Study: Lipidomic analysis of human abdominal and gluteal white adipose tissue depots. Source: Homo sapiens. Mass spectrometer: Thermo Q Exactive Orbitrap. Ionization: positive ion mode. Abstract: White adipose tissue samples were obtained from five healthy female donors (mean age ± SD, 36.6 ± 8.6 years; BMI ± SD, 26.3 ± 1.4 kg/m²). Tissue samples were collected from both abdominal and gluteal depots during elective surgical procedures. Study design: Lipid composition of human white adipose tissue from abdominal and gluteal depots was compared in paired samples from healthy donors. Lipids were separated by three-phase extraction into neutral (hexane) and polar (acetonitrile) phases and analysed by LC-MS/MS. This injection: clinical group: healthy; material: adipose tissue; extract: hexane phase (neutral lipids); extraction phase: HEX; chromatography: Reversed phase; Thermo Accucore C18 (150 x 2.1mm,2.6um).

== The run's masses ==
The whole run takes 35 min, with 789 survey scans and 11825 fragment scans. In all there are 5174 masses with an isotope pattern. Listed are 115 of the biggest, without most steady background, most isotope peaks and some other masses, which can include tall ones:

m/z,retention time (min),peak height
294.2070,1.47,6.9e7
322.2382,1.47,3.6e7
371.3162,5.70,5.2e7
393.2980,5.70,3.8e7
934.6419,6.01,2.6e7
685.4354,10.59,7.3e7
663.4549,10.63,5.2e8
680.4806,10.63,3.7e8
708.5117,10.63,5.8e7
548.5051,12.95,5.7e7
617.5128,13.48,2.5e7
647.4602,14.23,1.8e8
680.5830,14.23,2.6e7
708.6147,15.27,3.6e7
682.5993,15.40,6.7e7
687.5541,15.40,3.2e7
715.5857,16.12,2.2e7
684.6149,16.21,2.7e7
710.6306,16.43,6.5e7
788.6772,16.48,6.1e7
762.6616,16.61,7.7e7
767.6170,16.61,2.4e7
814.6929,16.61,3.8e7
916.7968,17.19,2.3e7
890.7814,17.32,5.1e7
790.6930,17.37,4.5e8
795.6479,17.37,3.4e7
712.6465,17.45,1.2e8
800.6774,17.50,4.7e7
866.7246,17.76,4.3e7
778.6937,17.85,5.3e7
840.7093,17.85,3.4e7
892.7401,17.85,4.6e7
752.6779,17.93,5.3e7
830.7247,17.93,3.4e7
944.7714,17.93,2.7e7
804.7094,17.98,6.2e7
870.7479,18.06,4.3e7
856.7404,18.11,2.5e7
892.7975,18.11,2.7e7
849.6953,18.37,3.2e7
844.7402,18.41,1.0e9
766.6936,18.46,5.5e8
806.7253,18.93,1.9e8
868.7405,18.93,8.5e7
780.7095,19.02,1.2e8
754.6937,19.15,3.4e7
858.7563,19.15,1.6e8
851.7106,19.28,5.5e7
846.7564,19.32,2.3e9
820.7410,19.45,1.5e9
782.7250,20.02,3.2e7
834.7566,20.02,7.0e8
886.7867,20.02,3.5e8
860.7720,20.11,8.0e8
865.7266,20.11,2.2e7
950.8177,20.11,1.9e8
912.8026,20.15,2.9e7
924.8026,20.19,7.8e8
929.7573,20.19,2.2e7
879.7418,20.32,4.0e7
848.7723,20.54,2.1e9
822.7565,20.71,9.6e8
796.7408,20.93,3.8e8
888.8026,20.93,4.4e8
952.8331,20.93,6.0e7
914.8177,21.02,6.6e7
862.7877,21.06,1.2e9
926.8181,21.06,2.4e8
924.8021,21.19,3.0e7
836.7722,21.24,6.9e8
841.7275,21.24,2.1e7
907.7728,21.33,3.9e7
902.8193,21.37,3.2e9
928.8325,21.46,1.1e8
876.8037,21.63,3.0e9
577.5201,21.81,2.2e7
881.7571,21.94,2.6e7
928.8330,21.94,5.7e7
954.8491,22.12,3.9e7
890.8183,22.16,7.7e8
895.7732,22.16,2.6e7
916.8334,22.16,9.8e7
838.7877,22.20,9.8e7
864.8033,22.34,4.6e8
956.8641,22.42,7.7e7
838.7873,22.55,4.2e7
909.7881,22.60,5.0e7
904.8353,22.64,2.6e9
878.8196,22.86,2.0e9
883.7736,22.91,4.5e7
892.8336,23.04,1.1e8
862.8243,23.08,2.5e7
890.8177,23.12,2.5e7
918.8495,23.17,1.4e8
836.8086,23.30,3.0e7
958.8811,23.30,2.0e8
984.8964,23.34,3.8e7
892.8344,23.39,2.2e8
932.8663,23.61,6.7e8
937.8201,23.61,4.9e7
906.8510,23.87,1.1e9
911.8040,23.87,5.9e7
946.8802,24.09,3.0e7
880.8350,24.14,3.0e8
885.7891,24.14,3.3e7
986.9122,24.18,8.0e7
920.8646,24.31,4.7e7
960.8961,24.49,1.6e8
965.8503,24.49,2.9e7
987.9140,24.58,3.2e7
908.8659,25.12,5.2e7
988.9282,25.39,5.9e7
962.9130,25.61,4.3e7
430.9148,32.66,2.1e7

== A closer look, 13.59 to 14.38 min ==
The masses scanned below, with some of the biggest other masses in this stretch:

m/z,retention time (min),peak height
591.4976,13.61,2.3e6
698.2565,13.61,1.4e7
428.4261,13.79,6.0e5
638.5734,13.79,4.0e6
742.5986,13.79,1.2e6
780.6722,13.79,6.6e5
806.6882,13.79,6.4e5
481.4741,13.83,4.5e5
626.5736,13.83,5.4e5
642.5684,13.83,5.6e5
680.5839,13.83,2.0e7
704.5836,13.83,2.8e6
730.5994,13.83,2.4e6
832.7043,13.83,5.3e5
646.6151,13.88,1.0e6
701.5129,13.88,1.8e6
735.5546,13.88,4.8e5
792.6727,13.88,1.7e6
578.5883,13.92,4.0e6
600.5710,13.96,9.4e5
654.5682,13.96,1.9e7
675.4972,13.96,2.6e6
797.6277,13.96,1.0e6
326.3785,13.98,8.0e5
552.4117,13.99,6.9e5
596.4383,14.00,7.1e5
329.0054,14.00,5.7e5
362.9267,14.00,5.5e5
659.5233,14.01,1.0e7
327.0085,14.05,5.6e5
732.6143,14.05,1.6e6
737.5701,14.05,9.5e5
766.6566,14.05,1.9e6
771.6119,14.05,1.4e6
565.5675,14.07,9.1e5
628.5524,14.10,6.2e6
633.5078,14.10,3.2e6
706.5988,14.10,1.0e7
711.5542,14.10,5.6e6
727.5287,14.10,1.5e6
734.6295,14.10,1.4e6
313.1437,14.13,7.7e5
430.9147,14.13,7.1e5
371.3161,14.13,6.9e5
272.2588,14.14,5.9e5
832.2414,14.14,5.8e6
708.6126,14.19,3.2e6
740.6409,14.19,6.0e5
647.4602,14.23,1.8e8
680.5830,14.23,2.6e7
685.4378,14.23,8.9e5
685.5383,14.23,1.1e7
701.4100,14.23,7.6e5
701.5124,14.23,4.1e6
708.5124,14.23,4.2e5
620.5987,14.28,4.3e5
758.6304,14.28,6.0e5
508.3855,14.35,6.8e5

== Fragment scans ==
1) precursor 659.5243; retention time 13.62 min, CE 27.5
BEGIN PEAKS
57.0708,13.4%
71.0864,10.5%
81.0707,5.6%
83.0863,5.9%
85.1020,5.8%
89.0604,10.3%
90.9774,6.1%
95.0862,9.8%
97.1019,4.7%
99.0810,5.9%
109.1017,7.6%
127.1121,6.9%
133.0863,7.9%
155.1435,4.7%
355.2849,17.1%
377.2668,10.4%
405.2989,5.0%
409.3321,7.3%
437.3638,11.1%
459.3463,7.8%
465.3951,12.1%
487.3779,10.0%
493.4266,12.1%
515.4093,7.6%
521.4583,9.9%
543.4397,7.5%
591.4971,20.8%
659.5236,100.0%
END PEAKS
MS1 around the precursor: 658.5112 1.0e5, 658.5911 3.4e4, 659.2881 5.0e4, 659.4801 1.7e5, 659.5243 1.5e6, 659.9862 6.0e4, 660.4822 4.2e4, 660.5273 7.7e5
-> Ion formula probably C39H72NaO6+.
Peaks: 659.5236 = C39H72NaO6+ precursor; 591.4971 = C35H68NaO5+ loss of C4H4O; 543.4397 = C33H60NaO4+ loss of C6H12O2; 515.4093 = C31H56NaO4+ loss of C8H16O2; 487.3779 = C29H52NaO4+ loss of C10H20O2; 459.3463 = C27H48NaO4+; 405.2989 = C23H42NaO4+; 377.2668 = C21H38NaO4+; 155.1435 = C10H19O+; 127.1121 = C8H15O+; 109.1017 = C8H13+; 99.0810 = C6H11O+; 97.1019 = C7H13+; 95.0862 = C7H11+; 85.1020 = C6H13+; 83.0863 = C6H11+; 81.0707 = C6H9+; 71.0864 = C5H11+; 57.0708 = C4H9+

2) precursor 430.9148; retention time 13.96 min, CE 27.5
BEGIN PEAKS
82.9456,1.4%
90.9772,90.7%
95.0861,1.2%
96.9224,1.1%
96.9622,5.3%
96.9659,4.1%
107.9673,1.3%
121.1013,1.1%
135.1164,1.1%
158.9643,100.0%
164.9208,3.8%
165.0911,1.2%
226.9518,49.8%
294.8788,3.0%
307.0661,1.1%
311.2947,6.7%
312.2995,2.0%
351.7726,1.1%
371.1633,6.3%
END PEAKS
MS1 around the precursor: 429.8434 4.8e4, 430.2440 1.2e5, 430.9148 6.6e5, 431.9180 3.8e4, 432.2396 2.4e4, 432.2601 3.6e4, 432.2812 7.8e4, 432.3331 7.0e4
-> Likely salt cluster ion.

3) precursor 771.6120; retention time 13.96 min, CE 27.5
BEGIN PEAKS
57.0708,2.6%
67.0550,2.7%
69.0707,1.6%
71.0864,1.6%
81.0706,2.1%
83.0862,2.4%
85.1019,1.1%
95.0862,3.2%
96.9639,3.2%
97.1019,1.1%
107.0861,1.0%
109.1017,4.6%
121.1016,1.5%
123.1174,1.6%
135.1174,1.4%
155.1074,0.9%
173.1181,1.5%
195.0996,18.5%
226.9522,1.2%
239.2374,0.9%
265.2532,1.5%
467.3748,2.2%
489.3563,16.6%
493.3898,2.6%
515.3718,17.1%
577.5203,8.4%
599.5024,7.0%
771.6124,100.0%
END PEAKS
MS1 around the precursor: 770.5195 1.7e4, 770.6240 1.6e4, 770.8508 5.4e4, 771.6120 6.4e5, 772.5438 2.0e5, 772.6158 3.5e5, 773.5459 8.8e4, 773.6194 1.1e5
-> Ion formula probably C46H84NaO7+.
Peaks: 771.6124 = C46H84NaO7+ precursor; 599.5024 = C37H68NaO4+ loss of C9H16O3; 515.3718 = C30H52NaO5+; 489.3563 = C28H50NaO5+; 467.3748 = C28H51O5+; 265.2532 = C18H33O+; 239.2374 = C16H31O+; 195.0996 = C9H16NaO3+; 173.1181 = C9H17O3+; 155.1074 = C9H15O2+; 109.1017 = C8H13+; 107.0861 = C8H11+; 97.1019 = C7H13+; 95.0862 = C7H11+; 85.1019 = C6H13+; 83.0862 = C6H11+; 81.0706 = C6H9+; 71.0864 = C5H11+; 69.0707 = C5H9+; 67.0550 = C5H7+; 57.0708 = C4H9+

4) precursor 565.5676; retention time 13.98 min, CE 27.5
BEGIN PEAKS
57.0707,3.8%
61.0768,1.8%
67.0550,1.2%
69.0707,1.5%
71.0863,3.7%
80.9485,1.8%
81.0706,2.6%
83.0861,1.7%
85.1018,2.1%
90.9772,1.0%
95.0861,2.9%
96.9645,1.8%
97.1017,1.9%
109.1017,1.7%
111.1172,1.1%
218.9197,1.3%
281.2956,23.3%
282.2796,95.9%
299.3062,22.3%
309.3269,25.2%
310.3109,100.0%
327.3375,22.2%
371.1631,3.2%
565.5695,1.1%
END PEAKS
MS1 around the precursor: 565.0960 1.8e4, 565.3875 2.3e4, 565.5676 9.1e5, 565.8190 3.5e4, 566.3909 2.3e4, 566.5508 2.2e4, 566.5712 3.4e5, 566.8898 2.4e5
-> [M+H]+ of C36H72N2O2; probably N-[2-(hexadecanoylamino)ethyl]octadecanamide, CCCCCCCCCCCCCCCCCC(=O)NCCNC(=O)CCCCCCCCCCCCCCC or a near isomer. Likely class: Fatty Acyls.
Peaks: 565.5695 = C36H73N2O2+ precursor; 327.3375 = C20H43N2O+; 310.3109 = C20H40NO+; 309.3269 = C20H41N2+; 299.3062 = C18H39N2O+; 282.2796 = C18H36NO+; 281.2956 = C18H37N2+

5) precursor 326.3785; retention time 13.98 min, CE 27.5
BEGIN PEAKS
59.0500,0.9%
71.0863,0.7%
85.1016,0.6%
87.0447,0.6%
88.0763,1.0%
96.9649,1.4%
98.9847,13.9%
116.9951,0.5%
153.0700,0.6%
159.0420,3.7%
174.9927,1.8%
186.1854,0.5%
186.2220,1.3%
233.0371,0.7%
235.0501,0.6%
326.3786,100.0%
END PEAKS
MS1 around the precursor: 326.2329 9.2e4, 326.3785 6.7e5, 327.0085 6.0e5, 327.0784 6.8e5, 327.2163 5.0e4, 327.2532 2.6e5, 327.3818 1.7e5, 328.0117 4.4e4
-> Ion formula probably C22H48N+.

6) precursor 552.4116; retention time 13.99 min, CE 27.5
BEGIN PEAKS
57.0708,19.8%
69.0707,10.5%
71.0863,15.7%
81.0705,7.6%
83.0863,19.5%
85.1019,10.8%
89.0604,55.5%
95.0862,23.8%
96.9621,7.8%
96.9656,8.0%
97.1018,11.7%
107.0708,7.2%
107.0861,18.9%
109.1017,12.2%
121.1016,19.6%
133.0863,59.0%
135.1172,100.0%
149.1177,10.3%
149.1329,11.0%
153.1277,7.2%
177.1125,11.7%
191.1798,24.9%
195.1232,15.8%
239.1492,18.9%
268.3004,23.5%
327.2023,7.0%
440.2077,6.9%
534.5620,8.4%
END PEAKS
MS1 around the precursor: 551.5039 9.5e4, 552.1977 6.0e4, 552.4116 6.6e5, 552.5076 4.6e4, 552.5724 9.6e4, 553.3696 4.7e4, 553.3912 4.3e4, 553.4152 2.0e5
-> Ion formula probably C28H58NO9+.
Peaks: 327.2023 = C14H31O8+; 268.3004 = C18H38N+; 239.1492 = C10H23O6+; 195.1232 = C8H19O5+; 191.1798 = C14H23+; 177.1125 = C8H17O4+; 153.1277 = C10H17O+; 133.0863 = C6H13O3+; 109.1017 = C8H13+; 107.0861 = C8H11+; 107.0708 = C4H11O3+; 97.1018 = C7H13+; 95.0862 = C7H11+; 89.0604 = C4H9O2+; 85.1019 = C6H13+; 83.0863 = C6H11+; 81.0705 = C6H9+; 71.0863 = C5H11+; 69.0707 = C5H9+; 57.0708 = C4H9+

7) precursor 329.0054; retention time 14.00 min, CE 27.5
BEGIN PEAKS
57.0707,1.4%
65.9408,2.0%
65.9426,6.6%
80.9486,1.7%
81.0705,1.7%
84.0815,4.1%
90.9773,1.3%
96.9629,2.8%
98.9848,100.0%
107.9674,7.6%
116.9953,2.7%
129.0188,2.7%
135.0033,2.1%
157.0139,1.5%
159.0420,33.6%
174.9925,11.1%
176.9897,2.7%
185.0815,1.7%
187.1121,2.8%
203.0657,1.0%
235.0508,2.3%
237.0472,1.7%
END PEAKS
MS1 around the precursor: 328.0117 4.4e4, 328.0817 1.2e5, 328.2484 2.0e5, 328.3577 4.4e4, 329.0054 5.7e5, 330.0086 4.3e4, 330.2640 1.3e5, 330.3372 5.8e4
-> Ion formula probably C9H19Cl3O4P+. What was isolated is the M+2 isotope of that ion.

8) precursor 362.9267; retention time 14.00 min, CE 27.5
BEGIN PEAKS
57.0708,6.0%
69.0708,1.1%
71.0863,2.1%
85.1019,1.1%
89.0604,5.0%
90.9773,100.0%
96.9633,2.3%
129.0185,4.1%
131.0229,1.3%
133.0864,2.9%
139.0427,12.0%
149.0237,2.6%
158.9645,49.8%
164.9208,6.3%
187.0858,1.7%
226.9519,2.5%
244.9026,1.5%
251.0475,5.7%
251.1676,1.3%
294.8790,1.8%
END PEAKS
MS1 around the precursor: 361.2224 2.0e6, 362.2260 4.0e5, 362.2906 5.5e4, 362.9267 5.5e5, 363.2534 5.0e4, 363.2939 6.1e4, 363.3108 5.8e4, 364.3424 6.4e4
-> Likely salt cluster ion.

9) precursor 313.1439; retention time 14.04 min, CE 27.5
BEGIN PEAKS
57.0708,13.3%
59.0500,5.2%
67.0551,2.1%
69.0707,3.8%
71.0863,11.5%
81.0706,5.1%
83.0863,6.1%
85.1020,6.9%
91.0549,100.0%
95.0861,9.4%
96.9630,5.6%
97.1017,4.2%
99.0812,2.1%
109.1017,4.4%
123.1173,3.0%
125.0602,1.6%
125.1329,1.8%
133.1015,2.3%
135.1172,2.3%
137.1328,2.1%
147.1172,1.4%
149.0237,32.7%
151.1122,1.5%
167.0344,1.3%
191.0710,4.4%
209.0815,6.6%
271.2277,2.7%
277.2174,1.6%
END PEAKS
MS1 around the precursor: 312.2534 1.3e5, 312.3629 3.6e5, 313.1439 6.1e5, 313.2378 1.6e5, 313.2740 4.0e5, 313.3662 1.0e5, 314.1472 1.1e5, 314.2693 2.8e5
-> [M+H]+ of C19H20O4; probably Benzyl butyl phthalate, CCCCOC(=O)c1ccccc1C(=O)OCc1ccccc1 or a near isomer. Likely class: Benzene and substituted derivatives. The spectrum may be mixed.
Peaks: 209.0815 = C11H13O4+ loss of C8H8; 191.0710 = C11H11O3+ loss of C8H10O; 149.0237 = C8H5O3+ loss of C11H16O; 109.1017 = C8H13+; 97.1017 = C7H13+; 95.0861 = C7H11+; 91.0549 = C7H7+; 85.1020 = C6H13+; 83.0863 = C6H11+; 81.0706 = C6H9+; 71.0863 = C5H11+; 59.0500 = C3H7O+; 57.0708 = C4H9+

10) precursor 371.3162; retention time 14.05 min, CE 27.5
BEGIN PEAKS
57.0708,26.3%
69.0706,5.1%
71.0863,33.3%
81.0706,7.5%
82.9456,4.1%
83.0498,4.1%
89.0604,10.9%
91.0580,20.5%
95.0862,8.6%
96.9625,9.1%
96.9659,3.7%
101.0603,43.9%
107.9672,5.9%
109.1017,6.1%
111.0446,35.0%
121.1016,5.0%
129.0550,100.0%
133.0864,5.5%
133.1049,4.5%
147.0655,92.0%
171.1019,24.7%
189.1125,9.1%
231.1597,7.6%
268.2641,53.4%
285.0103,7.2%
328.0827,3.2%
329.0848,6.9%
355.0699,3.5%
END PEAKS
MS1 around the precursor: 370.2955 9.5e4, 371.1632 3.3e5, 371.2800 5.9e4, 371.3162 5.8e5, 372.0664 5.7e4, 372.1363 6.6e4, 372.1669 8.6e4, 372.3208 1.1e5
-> Tentatively Di(2-ethylhexyl) adipate, CCCCC(CC)COC(=O)CCCCC(=O)OCC(CC)CCCC (C22H42O4, [M+H]+). Likely class: Fatty Acyls.
Candidates for C22H42O4 [M+H]+, with the chance of each: Di(2-ethylhexyl) adipate, CCCCC(CC)COC(=O)CCCCC(=O)OCC(CC)CCCC, p=67%; Dioctyl adipate, CCCCCCCCOC(=O)CCCCC(=O)OCCCCCCCC, p=8%; none of these, p=25%
Peaks: 231.1597 = C12H23O4+ loss of C10H20; 189.1125 = C9H17O4+ loss of C13H26; 171.1019 = C9H15O3+; 147.0655 = C6H11O4+; 129.0550 = C6H9O3+; 111.0446 = C6H7O2+; 109.1017 = C8H13+; 101.0603 = C5H9O2+; 95.0862 = C7H11+; 83.0498 = C5H7O+; 81.0706 = C6H9+; 71.0863 = C5H11+; 69.0706 = C5H9+; 57.0708 = C4H9+

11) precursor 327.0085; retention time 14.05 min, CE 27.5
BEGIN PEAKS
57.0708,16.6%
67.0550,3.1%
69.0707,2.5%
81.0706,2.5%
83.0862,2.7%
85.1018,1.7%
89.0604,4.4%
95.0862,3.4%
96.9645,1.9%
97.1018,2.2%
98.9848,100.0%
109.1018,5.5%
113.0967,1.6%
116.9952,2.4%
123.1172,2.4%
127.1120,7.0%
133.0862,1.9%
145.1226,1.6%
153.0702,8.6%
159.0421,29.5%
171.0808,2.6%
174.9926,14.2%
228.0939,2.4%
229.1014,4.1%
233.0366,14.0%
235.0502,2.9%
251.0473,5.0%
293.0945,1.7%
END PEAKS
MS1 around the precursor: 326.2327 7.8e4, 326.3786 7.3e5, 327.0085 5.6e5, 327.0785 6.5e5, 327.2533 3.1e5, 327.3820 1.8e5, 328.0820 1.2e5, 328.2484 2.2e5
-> Ion formula probably C9H19Cl3O4P+. The spectrum may be mixed.

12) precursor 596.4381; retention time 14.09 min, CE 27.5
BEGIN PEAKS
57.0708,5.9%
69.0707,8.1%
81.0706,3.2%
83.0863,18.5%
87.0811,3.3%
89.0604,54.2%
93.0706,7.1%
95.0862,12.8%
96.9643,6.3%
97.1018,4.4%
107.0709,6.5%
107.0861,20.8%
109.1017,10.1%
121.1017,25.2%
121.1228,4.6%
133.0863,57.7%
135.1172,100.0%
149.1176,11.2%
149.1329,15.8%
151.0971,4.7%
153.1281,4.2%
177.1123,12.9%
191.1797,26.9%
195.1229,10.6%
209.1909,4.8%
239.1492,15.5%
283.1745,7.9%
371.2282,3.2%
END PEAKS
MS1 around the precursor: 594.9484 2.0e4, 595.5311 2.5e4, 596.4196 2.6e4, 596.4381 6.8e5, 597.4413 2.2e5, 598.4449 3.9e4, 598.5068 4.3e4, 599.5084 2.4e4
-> Ion formula probably C30H62NO10+.
Peaks: 239.1492 = C10H23O6+; 209.1909 = C14H25O+; 195.1229 = C8H19O5+; 191.1797 = C14H23+; 177.1123 = C8H17O4+; 153.1281 = C10H17O+; 151.0971 = C6H15O4+; 133.0863 = C6H13O3+; 109.1017 = C8H13+; 107.0861 = C8H11+; 107.0709 = C4H11O3+; 97.1018 = C7H13+; 95.0862 = C7H11+; 93.0706 = C7H9+; 89.0604 = C4H9O2+; 83.0863 = C6H11+; 69.0707 = C5H9+; 57.0708 = C4H9+

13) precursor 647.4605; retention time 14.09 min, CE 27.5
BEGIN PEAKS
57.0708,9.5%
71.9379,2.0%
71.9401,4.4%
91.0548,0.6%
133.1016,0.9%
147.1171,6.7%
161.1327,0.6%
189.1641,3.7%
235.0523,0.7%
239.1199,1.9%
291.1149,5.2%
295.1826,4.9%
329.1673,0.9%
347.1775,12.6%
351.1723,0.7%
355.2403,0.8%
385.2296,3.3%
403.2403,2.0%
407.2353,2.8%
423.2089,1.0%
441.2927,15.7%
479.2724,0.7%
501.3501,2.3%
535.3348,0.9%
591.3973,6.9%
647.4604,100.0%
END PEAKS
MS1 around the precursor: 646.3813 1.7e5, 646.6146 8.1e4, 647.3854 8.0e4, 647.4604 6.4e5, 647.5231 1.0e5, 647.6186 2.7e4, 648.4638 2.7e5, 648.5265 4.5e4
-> Tentatively Irgafos 168, CC(C)(C)c1ccc(OP(Oc2ccc(C(C)(C)C)cc2C(C)(C)C)Oc2ccc(C(C)(C)C)cc2C(C)(C)C)c(C(C)(C)C)c1 (C42H63O3P, [M+H]+).
Candidates for C42H63O3P [M+H]+, with the chance of each: Irgafos 168, CC(C)(C)c1ccc(OP(Oc2ccc(C(C)(C)C)cc2C(C)(C)C)Oc2ccc(C(C)(C)C)cc2C(C)(C)C)c(C(C)(C)C)c1, p=61%; tris(3,5-ditert-butylphenyl) phosphite, CC(C)(C)c1cc(OP(Oc2cc(C(C)(C)C)cc(C(C)(C)C)c2)Oc2cc(C(C)(C)C)cc(C(C)(C)C)c2)cc(C(C)(C)C)c1, p=7%; none of these, p=32%
Peaks: 647.4604 = C42H64O3P+ precursor; 591.3973 = C38H56O3P+ loss of C4H8; 535.3348 = C34H48O3P+ loss of C8H16; 501.3501 = C31H50O3P+ loss of C11H14; 479.2724 = C30H40O3P+ loss of C12H24; 403.2403 = C24H36O3P+; 355.2403 = C20H36O3P+; 291.1149 = C16H20O3P+; 235.0523 = C12H12O3P+; 189.1641 = C14H21+; 147.1171 = C11H15+; 133.1016 = C10H13+; 57.0708 = C4H9+

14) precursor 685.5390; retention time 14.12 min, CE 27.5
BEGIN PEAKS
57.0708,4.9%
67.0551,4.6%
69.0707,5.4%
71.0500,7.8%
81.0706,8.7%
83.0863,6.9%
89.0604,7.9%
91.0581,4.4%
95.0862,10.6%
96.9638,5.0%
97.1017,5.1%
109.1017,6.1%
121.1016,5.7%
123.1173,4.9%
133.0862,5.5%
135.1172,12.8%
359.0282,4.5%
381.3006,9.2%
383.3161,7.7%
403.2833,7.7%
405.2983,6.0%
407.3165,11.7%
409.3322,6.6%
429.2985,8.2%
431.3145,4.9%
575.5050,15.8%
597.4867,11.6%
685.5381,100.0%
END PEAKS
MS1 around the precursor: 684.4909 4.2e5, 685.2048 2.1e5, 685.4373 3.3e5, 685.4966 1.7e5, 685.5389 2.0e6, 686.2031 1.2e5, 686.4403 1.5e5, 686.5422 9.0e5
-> Ion formula probably C41H74NaO6+.
Peaks: 685.5381 = C41H74NaO6+ precursor; 597.4867 = C37H66NaO4+ loss of C4H8O2; 431.3145 = C25H44NaO4+; 429.2985 = C25H42NaO4+; 405.2983 = C23H42NaO4+; 403.2833 = C23H40NaO4+; 383.3161 = C21H44NaO4+; 109.1017 = C8H13+; 97.1017 = C7H13+; 95.0862 = C7H11+; 83.0863 = C6H11+; 81.0706 = C6H9+; 71.0500 = C4H7O+; 69.0707 = C5H9+; 67.0551 = C5H7+; 57.0708 = C4H9+

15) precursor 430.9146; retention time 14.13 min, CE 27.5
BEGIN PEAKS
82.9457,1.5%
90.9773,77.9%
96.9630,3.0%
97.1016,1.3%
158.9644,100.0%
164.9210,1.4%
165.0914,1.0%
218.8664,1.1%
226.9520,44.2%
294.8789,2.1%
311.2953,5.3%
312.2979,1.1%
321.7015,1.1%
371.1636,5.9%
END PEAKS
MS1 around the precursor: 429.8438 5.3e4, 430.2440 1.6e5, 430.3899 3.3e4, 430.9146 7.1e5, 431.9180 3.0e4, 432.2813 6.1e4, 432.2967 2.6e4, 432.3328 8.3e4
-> Likely salt cluster ion.

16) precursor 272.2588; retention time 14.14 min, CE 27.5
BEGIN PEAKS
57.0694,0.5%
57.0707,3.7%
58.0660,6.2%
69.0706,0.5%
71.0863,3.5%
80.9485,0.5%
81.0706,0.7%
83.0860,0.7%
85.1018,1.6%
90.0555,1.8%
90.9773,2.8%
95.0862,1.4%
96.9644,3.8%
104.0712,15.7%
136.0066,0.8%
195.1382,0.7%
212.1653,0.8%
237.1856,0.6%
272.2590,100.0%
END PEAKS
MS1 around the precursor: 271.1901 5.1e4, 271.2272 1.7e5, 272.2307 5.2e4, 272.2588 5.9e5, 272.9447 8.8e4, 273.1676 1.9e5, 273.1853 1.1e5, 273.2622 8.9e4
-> Tentatively 2-(Dodecyldimethylammonio)acetate, CCCCCCCCCCCC[N+](C)(C)CC(=O)[O-] or a related isomer (C16H33NO2, [M+H]+). Likely class: Carboxylic acids and derivatives.
Peaks: 272.2590 = C16H34NO2+ precursor; 104.0712 = C4H10NO2+ loss of C12H24; 95.0862 = C7H11+; 90.0555 = C3H8NO2+ loss of C13H26; 85.1018 = C6H13+ loss of C10H21NO2; 83.0860 = C6H11+ loss of C10H23NO2; 81.0706 = C6H9+; 71.0863 = C5H11+; 58.0660 = C3H8N+; 57.0707 = C4H9+

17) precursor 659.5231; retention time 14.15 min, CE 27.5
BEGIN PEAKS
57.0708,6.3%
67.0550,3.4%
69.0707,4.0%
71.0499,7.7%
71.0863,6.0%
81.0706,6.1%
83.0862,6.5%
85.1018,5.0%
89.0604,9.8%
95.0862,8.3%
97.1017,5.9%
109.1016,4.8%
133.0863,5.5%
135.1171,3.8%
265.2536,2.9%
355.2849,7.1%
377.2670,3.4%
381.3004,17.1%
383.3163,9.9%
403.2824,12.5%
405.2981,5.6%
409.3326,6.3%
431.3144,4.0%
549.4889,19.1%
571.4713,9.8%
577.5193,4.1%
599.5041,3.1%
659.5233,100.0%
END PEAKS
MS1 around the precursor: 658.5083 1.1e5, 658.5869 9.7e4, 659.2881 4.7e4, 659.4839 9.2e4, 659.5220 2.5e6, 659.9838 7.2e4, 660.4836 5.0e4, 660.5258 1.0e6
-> C39H72NaO6+; most likely C39H72O6 as [M+Na]+. No structure assigned. Likely class: Glycerolipids.
Peaks: 659.5233 = C39H72NaO6+ precursor; 599.5041 = C37H68NaO4+ loss of C2H4O2; 577.5193 = C35H70NaO4+ loss of C4H2O2; 571.4713 = C35H64NaO4+ loss of C4H8O2; 431.3144 = C25H44NaO4+; 409.3326 = C25H45O4+; 403.2824 = C23H40NaO4+; 381.3004 = C21H42NaO4+; 377.2670 = C21H38NaO4+; 265.2536 = C18H33O+; 109.1016 = C8H13+; 97.1017 = C7H13+; 95.0862 = C7H11+; 85.1018 = C6H13+; 83.0862 = C6H11+; 81.0706 = C6H9+; 71.0863 = C5H11+; 71.0499 = C4H7O+; 69.0707 = C5H9+; 67.0550 = C5H7+; 57.0708 = C4H9+

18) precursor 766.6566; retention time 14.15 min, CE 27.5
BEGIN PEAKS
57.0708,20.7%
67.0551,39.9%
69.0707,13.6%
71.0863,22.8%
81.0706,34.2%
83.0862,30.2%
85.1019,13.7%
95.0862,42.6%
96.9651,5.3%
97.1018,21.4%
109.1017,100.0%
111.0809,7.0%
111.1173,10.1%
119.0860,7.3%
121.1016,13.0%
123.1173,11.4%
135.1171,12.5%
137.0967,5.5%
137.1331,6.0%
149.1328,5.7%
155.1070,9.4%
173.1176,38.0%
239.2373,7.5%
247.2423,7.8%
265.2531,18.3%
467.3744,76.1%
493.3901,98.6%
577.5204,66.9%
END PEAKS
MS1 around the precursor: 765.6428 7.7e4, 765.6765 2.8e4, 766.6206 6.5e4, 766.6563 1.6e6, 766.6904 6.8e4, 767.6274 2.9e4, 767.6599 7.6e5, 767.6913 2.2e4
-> Ion formula probably C46H88NO7+.
Peaks: 577.5204 = C37H69O4+ loss of C9H19NO3; 493.3901 = C30H53O5+; 467.3744 = C28H51O5+; 265.2531 = C18H33O+; 247.2423 = C18H31+; 239.2373 = C16H31O+; 173.1176 = C9H17O3+; 155.1070 = C9H15O2+; 137.0967 = C9H13O+; 119.0860 = C9H11+; 111.1173 = C8H15+; 111.0809 = C7H11O+; 109.1017 = C8H13+; 97.1018 = C7H13+; 95.0862 = C7H11+; 85.1019 = C6H13+; 83.0862 = C6H11+; 81.0706 = C6H9+; 71.0863 = C5H11+; 69.0707 = C5H9+; 67.0551 = C5H7+; 57.0708 = C4H9+

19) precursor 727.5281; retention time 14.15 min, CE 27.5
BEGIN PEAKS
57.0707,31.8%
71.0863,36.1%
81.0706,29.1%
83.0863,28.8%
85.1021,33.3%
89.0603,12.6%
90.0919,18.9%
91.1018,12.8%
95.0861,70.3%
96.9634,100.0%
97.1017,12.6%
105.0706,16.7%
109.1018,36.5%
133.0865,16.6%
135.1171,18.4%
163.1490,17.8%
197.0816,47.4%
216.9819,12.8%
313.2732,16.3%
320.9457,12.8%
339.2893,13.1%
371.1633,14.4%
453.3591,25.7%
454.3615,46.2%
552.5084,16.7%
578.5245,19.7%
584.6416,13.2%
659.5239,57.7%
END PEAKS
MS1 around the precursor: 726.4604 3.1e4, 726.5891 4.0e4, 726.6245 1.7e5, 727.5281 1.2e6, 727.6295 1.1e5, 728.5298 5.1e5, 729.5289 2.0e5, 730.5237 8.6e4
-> The ion is C43H76KO6+. This ion alone may not settle the call.
Peaks: 453.3591 = C27H49O5+; 371.1633 = C20H28KO4+; 197.0816 = C10H13O4+; 163.1490 = C12H19+; 109.1018 = C8H13+; 105.0706 = C8H9+; 97.1017 = C7H13+; 95.0861 = C7H11+; 85.1021 = C6H13+; 83.0863 = C6H11+; 81.0706 = C6H9+; 71.0863 = C5H11+; 57.0707 = C4H9+

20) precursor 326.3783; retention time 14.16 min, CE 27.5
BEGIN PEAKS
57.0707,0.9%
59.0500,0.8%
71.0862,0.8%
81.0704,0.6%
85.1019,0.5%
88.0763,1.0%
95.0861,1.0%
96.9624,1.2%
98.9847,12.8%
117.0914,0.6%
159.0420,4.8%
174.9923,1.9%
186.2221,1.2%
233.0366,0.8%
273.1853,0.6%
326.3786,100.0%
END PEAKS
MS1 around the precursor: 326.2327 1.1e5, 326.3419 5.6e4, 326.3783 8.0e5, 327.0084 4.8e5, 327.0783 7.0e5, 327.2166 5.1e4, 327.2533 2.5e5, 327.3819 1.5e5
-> Ion formula probably C22H48N+.

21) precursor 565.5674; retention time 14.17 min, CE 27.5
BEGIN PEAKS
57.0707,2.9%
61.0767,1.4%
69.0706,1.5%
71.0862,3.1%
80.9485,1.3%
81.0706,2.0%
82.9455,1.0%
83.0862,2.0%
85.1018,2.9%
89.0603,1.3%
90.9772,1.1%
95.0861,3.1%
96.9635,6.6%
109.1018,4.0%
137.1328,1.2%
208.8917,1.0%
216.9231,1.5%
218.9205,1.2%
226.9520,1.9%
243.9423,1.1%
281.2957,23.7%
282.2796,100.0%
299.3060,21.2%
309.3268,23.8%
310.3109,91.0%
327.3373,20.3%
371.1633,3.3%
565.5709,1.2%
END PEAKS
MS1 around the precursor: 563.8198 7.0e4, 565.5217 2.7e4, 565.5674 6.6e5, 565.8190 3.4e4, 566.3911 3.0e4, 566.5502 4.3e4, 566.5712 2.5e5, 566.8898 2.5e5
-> [M+H]+ of C36H72N2O2; probably N-[2-(hexadecanoylamino)ethyl]octadecanamide, CCCCCCCCCCCCCCCCCC(=O)NCCNC(=O)CCCCCCCCCCCCCCC or a near isomer.
Peaks: 565.5709 = C36H73N2O2+ precursor; 310.3109 = C20H40NO+; 282.2796 = C18H36NO+; 281.2957 = C18H37N2+

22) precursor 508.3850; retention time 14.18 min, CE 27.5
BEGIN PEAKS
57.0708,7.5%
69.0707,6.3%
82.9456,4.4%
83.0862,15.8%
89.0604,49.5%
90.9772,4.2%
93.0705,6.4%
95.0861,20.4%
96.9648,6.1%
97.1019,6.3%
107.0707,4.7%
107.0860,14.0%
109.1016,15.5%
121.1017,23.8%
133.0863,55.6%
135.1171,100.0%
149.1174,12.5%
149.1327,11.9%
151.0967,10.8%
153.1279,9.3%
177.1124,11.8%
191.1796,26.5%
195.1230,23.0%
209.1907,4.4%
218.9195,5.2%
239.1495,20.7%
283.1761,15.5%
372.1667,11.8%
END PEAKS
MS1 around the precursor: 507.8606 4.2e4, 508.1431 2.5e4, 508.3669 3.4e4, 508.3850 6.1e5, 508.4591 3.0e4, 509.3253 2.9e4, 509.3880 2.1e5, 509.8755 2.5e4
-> C26H54NO8+; most likely C26H50O8 as [M+NH4]+. No structure assigned.
Peaks: 283.1761 = C12H27O7+; 239.1495 = C10H23O6+; 209.1907 = C14H25O+; 195.1230 = C8H19O5+; 191.1796 = C14H23+; 177.1124 = C8H17O4+; 153.1279 = C10H17O+; 151.0967 = C6H15O4+; 133.0863 = C6H13O3+; 109.1016 = C8H13+; 107.0860 = C8H11+; 107.0707 = C4H11O3+; 97.1019 = C7H13+; 95.0861 = C7H11+; 93.0705 = C7H9+; 89.0604 = C4H9O2+; 83.0862 = C6H11+; 69.0707 = C5H9+; 57.0708 = C4H9+

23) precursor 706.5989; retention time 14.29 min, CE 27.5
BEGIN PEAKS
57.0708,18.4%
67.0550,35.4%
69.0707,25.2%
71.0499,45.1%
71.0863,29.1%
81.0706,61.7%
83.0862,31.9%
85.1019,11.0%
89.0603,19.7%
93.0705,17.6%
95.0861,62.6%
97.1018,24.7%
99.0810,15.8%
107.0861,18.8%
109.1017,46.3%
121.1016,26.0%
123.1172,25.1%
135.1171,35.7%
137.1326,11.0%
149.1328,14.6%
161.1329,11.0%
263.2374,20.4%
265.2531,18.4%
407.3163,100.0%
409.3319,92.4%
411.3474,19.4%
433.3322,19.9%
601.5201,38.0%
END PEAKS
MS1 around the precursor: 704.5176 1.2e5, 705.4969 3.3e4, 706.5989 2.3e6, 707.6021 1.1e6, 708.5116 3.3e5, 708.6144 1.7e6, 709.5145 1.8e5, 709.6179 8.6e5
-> Appears at about the same time as scan 19, and the two masses fit one molecule, C43H76O6, as [M+K]+ there and [M+NH4]+ here. That would make the ion C43H80NO6+.
Peaks: 601.5201 = C39H69O4+ loss of C4H11NO2; 433.3322 = C27H45O4+; 409.3319 = C25H45O4+; 407.3163 = C25H43O4+; 265.2531 = C18H33O+; 263.2374 = C18H31O+; 161.1329 = C12H17+; 109.1017 = C8H13+; 107.0861 = C8H11+; 99.0810 = C6H11O+; 97.1018 = C7H13+; 95.0861 = C7H11+; 93.0705 = C7H9+; 85.1019 = C6H13+; 83.0862 = C6H11+; 81.0706 = C6H9+; 71.0863 = C5H11+; 71.0499 = C4H7O+; 69.0707 = C5H9+; 67.0550 = C5H7+; 57.0708 = C4H9+

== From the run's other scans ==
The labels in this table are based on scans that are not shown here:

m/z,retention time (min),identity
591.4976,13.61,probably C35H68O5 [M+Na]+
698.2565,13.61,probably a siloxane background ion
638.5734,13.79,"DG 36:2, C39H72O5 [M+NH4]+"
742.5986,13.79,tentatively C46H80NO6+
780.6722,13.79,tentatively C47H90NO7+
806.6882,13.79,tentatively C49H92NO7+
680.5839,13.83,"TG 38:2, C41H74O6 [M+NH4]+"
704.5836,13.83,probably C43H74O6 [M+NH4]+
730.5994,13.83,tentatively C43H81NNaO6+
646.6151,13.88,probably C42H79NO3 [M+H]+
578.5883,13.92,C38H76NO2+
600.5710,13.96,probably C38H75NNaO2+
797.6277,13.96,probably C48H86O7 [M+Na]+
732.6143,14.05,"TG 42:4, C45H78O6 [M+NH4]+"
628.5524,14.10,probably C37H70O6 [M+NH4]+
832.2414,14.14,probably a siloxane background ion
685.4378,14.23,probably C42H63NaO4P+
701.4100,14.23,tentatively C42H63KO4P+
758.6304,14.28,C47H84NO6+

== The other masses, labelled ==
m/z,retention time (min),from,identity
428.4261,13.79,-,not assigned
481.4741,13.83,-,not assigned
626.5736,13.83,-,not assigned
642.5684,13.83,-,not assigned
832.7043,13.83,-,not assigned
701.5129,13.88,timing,probably [M+K]+ of the molecule that gives 680.5839 (TG 38:2)
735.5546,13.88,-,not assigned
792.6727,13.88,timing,probably [M+NH4]+ of the molecule that gives 797.6277 (C48H86O7)
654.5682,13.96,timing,probably [M+NH4]+ of the molecule that gives 659.5233 (C39H72O6)
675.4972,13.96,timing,probably [M+K]+ of the molecule that gives 659.5233 (C39H72O6)
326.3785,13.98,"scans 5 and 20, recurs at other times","tentatively C22H48N+ (perhaps background, or a peak's tail)"
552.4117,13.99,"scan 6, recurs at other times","tentatively C28H58NO9+ (perhaps background, or a peak's tail)"
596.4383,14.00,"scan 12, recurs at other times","tentatively C30H62NO10+ (perhaps background, or a peak's tail)"
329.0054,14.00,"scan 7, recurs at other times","perhaps an isotope peak of C9H19Cl3O4P+ (perhaps background, or a peak's tail)"
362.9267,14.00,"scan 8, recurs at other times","probably a salt cluster ion (perhaps background, or a peak's tail)"
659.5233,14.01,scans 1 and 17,probably C39H72O6 [M+Na]+
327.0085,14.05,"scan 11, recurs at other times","tentatively C9H19Cl3O4P+ (the spectrum may be mixed) (perhaps background, or a peak's tail)"
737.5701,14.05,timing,probably [M+Na]+ of the molecule that gives 732.6143 (TG 42:4)
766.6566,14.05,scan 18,tentatively C46H88NO7+
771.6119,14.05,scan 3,tentatively C46H84NaO7+
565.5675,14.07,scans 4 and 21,"likely N-[2-(hexadecanoylamino)ethyl]octadecanamide or an isomer, C36H72N2O2 [M+H]+, usually a lab contaminant"
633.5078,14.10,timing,probably [M+Na]+ of the molecule that gives 628.5524 (C37H70O6)
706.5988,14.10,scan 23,probably C43H76O6 [M+NH4]+
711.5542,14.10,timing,probably [M+Na]+ of the molecule that gives 706.5988 (C43H76O6)
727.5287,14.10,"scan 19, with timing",probably [M+K]+ of the molecule that gives 706.5988 (C43H76O6)
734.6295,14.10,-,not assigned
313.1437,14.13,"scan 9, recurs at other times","likely Benzyl butyl phthalate or an isomer, C19H20O4 [M+H]+ (the spectrum may be mixed), usually a lab contaminant (perhaps background, or a peak's tail)"
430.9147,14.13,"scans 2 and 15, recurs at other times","probably a salt cluster ion (perhaps background, or a peak's tail)"
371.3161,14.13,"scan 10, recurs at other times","tentatively Di(2-ethylhexyl) adipate, C22H42O4 [M+H]+, usually a lab contaminant (perhaps background, or a peak's tail)"
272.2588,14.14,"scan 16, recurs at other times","tentatively 2-(Dodecyldimethylammonio)acetate or an isomer, C16H33NO2 [M+H]+, usually a lab contaminant (perhaps background, or a peak's tail)"
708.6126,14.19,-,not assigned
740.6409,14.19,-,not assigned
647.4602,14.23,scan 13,"tentatively Irgafos 168, C42H63O3P [M+H]+, usually a lab contaminant"
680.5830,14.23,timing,probably [M+NH4]+ of the molecule that gives 685.5383 (tentatively C41H74O6)
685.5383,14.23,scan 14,"tentatively C41H74NaO6+, which with 680.5830 and 701.5124 fits [M+Na]+ of C41H74O6"
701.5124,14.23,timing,probably [M+K]+ of the molecule that gives 685.5383 (tentatively C41H74O6)
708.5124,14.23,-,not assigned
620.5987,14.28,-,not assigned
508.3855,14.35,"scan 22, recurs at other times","probably C26H50O8 [M+NH4]+ (perhaps background, or a peak's tail)"

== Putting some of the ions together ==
- At 13.83 min, 2 masses probably come from one molecule, TG 38:2 (C41H74O6): 680.5839 [M+NH4]+ and 701.5129 [M+K]+.
- At 13.96 min, 2 masses probably come from one molecule, C48H86O7: 797.6277 [M+Na]+ and 792.6727 [M+NH4]+.
- At 14.01 min, 3 masses probably come from one molecule, C39H72O6: 659.5233 [M+Na]+, 654.5682 [M+NH4]+ and 675.4972 [M+K]+.
- At 14.05 min, 2 masses probably come from one molecule, TG 42:4 (C45H78O6): 732.6143 [M+NH4]+ and 737.5701 [M+Na]+.
- At 14.10 min, 3 masses probably come from one molecule, C43H76O6: 706.5988 [M+NH4]+, 711.5542 [M+Na]+ and 727.5287 [M+K]+.
- At 14.10 min, 2 masses probably come from one molecule, C37H70O6: 628.5524 [M+NH4]+ and 633.5078 [M+Na]+.
- At 14.23 min, 3 masses probably come from one molecule, C41H74O6: 685.5383 [M+Na]+, 680.5830 [M+NH4]+ and 701.5124 [M+K]+.